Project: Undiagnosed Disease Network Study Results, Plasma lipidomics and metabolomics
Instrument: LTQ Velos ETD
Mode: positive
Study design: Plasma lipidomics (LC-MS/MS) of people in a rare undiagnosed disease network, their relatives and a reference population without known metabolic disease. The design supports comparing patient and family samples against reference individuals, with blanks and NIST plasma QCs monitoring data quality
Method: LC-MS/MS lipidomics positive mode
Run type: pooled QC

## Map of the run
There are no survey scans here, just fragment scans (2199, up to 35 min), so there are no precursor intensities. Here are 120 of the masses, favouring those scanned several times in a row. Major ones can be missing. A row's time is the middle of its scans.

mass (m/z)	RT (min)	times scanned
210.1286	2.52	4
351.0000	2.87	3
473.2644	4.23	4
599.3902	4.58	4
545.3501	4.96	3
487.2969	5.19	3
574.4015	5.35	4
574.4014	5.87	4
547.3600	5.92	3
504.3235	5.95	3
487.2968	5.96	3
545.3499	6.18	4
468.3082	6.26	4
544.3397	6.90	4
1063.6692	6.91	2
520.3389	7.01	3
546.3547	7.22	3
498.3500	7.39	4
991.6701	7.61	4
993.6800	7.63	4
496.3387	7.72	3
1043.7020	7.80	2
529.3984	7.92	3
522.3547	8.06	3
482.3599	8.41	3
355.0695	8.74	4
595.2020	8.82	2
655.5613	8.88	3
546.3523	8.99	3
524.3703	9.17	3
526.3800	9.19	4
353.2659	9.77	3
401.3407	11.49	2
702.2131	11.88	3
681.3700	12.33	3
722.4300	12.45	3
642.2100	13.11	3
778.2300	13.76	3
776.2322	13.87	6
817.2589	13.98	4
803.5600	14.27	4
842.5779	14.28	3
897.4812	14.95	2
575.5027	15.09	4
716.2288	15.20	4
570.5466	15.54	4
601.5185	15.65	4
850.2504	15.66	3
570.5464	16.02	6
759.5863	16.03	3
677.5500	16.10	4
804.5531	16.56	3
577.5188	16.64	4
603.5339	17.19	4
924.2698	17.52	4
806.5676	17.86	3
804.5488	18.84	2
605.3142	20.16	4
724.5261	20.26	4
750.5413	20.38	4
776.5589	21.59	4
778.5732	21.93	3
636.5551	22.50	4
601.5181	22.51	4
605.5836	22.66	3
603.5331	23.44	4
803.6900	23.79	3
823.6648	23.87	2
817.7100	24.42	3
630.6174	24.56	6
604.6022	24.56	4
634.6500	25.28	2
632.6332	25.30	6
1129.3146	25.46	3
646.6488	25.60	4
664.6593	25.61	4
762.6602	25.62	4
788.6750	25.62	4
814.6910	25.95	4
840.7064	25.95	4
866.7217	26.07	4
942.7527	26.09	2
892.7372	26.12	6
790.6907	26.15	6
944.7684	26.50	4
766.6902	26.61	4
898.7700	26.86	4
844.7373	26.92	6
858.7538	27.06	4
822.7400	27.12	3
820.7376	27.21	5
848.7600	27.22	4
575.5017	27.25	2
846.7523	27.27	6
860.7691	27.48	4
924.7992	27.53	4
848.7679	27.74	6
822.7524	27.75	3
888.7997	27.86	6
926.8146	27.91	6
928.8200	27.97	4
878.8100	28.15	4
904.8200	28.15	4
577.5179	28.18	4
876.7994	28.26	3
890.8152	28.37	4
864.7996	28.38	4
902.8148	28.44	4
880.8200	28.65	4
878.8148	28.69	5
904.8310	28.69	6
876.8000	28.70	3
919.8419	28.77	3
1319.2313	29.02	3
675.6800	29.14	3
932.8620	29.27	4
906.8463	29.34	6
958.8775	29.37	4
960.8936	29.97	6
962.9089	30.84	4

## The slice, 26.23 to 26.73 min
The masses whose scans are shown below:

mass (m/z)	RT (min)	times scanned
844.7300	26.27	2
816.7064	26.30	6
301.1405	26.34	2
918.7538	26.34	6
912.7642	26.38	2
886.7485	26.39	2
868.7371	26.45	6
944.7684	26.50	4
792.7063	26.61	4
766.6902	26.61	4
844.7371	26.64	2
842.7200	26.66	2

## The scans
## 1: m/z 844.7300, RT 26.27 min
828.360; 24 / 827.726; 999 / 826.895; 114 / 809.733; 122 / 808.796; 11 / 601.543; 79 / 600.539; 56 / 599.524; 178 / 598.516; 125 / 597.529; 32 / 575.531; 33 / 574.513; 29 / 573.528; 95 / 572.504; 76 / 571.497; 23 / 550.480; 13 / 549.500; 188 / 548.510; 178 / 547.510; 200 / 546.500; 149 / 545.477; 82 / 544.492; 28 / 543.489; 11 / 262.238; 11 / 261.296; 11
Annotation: Tentative composition C53H96NO6+. The selected precursor is its M+2 isotope peak.

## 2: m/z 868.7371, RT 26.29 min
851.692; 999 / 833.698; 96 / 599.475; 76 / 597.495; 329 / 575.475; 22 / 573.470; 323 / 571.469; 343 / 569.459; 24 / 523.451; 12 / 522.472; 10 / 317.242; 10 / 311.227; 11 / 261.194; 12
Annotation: Ion formula C55H98NO6+; adduct and structure open. This scan alone may not settle the call.

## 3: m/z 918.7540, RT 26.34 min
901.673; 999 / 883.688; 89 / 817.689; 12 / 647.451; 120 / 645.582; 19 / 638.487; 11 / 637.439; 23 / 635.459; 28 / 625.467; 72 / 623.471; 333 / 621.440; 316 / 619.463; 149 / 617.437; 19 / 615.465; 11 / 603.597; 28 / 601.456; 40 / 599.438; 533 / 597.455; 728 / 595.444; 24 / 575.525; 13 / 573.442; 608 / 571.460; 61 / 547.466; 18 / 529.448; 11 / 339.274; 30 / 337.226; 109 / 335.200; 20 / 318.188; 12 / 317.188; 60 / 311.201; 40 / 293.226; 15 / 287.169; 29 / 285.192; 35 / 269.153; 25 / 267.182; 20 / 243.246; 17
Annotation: Tentative composition C59H100NO6+.

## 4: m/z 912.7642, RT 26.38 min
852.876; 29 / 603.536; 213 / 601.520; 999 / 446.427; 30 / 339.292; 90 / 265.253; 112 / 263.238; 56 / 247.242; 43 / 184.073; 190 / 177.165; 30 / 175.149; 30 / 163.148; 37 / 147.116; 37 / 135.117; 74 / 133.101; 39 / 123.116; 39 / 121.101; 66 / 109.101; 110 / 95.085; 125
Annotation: Tentative composition C57H102NO7+.
Annotated peaks:
- 95.085 = C7H11+
- 109.101 = C8H13+
- 121.101 = C9H13+
- 135.117 = C10H15+
- 247.242 = C18H31+
- 263.238 = C18H31O+
- 265.253 = C18H33O+
- 601.520 = C39H69O4+
- 603.536 = C39H71O4+

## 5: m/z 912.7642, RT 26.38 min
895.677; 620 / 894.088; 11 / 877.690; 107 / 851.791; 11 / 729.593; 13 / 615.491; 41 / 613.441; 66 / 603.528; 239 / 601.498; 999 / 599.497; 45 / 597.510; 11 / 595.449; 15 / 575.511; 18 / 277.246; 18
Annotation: Tentative composition C57H102NO7+. This scan alone may not settle the call. Some main peaks are unassigned, so the spectrum may be mixed.

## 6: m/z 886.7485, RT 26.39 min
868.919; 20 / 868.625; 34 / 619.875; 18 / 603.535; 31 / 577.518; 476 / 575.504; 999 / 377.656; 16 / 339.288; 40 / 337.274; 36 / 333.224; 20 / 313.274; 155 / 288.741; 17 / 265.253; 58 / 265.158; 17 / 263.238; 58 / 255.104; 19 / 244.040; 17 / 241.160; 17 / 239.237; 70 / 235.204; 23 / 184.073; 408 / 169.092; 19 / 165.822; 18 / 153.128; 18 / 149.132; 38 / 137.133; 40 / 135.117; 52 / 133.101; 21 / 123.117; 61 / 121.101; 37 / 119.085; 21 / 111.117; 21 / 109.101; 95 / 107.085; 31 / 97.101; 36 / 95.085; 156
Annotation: Fragments with one fitting formula: 135.117 C10H15+, 123.117 C9H15+, 109.101 C8H13+, 95.085 C7H11+.

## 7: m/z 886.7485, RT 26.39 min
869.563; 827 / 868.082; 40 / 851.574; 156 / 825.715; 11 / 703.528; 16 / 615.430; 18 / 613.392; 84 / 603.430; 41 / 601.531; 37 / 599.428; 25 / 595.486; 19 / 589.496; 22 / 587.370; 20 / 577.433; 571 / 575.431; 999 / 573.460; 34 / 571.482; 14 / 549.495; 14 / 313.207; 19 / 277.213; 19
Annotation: Tentative composition C55H100NO7+. This scan alone may not settle the call.
Annotated peaks:
- 575.431 = C35H59O6+
- 577.433 = C34H59NO6+•

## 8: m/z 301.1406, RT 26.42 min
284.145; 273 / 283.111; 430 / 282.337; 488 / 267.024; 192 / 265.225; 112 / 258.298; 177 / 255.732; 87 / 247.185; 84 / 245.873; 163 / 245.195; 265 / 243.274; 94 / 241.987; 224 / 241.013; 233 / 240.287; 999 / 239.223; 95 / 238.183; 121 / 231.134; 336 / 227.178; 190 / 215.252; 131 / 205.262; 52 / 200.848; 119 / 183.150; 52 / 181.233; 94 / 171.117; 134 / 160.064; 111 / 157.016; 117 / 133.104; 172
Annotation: Tentative composition C16H22NaO4+. This scan alone may not settle the call. Some main peaks are unassigned, so the spectrum may be mixed.

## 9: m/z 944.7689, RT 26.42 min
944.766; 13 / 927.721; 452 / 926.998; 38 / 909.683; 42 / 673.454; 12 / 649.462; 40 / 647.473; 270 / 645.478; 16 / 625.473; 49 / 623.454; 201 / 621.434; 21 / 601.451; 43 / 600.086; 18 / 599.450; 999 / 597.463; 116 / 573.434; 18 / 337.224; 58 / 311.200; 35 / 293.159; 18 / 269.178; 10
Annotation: Tentative composition C61H102NO6+.

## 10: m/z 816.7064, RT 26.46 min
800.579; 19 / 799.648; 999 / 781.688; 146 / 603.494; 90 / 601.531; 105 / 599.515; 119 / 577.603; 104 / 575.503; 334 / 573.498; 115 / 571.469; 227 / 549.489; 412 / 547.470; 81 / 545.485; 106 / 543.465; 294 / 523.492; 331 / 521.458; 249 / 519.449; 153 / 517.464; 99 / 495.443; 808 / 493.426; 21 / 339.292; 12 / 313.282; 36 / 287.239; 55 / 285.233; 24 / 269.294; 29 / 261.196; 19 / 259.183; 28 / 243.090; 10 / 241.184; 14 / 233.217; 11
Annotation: Ion formula C51H94NO6+; adduct and structure open. Likely class: Glycerolipids.
Annotated peaks:
- 521.458 = C33H61O4+
- 547.470 = C35H63O4+
- 549.489 = C35H65O4+
- 575.503 = C37H67O4+

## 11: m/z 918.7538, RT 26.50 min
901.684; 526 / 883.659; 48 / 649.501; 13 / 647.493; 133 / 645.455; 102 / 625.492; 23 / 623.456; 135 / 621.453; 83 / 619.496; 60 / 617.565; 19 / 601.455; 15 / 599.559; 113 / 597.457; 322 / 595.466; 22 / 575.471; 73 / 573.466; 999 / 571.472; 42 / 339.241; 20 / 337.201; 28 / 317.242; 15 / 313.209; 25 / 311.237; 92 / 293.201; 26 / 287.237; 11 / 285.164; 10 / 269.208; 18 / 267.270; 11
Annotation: Ion C59H100NO6+, likely [M+NH4]+ of C59H96O6; structure open.
Annotated peaks:
- 311.237 = C22H31O+
- 571.472 = C37H63O4+
- 573.466 = C40H61O2+
- 599.559 = C37H75O5+
- 621.453 = C40H61O5+
- 623.456 = C39H61NO5+•
- 647.493 = C42H65NO4+•

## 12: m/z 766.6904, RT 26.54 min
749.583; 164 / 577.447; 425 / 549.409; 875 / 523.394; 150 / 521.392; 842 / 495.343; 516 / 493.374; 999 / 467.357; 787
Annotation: Ion formula C47H92NO6+; adduct and structure open. This scan alone may not settle the call. Some main peaks are unassigned, so the spectrum may be mixed.

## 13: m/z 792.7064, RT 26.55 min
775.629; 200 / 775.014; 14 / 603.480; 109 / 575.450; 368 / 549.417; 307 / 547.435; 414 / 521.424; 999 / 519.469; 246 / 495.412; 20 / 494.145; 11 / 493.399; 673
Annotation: Tentative composition C49H94NO6+. Some main peaks are unassigned, so the spectrum may be mixed.

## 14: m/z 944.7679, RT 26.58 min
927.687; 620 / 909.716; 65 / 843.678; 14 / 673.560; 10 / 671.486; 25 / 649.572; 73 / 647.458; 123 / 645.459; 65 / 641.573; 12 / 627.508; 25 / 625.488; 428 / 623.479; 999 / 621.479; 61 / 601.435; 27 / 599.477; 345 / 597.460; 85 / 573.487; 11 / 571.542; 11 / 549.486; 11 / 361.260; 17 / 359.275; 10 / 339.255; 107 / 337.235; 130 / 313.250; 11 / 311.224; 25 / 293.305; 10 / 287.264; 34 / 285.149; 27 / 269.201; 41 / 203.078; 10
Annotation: Ion formula C61H102NO6+; adduct and structure open. This scan alone may not settle the call. Some main peaks are unassigned, so the spectrum may be mixed.

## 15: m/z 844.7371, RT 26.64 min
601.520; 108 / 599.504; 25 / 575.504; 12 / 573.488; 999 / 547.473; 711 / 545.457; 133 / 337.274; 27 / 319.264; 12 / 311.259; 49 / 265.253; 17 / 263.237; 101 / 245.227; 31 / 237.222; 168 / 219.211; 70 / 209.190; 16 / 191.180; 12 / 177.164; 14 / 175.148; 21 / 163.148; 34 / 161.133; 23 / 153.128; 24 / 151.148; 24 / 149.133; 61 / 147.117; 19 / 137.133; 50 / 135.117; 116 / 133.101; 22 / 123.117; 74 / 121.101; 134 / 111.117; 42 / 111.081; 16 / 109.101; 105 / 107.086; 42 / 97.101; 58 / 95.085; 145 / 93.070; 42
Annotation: Lipid: TG 50:4 (C53H94O6, [M+NH4]+).
Annotated peaks:
- 93.070 = C7H9+
- 95.085 = C7H11+
- 97.101 = C7H13+
- 107.086 = C8H11+
- 109.101 = C8H13+
- 111.117 = C8H15+
- 121.101 = C9H13+
- 123.117 = C9H15+
- 135.117 = C10H15+
- 137.133 = C10H17+
- 149.133 = C11H17+
- 219.211 = C16H27+
- 237.222 = C16H29O+
- 263.237 = C18H31O+
- 311.259 = C19H35O3+
- 545.457 = C35H61O4+
- 547.473 = C35H63O4+
- 573.488 = C37H65O4+
- 601.520 = C39H69O4+

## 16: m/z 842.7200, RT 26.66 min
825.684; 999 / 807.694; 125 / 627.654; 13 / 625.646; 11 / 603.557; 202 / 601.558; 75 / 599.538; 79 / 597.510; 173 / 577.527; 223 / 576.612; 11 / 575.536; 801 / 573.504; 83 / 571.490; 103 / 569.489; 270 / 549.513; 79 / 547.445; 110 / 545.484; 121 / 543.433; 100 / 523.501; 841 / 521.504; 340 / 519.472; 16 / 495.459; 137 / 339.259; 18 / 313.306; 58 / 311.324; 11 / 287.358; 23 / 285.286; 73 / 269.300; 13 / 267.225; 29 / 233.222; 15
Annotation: Tentative composition C53H96NO6+.

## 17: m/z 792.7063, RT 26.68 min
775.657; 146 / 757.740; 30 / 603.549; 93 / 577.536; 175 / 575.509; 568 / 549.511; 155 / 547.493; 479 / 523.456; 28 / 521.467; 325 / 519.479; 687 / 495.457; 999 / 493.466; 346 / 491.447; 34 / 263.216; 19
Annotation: Ion formula C49H94NO6+; adduct and structure open.

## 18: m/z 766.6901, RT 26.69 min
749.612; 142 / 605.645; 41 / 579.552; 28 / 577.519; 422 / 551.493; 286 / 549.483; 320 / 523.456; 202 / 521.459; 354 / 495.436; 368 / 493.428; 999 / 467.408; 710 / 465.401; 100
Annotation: Ion formula C47H92NO6+; adduct and structure open. Likely class: Glycerolipids.
Annotated peaks:
- 467.408 = C29H55O4+
- 493.428 = C31H57O4+
- 521.459 = C33H61O4+
- 577.519 = C37H69O4+ loss of C10H23NO2

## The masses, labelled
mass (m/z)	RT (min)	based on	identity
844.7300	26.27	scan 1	perhaps an isotope peak of C53H96NO6+
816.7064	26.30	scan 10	C51H94NO6+
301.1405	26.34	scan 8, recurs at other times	tentatively C16H22NaO4+ (the spectrum may be mixed) (perhaps background, or a peak's tail)
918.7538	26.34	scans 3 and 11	probably C59H96O6 [M+NH4]+
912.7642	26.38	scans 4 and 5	tentatively C57H102NO7+
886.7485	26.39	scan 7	tentatively C55H100NO7+
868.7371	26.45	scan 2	probably C55H98NO6+
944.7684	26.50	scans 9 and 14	tentatively C61H102NO6+
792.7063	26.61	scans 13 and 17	tentatively C49H94NO6+ (the spectrum may be mixed)
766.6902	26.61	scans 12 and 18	probably C47H92NO6+ (the spectrum may be mixed)
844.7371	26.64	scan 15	TG 50:4, C53H94O6 [M+NH4]+
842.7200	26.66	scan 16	tentatively C53H96NO6+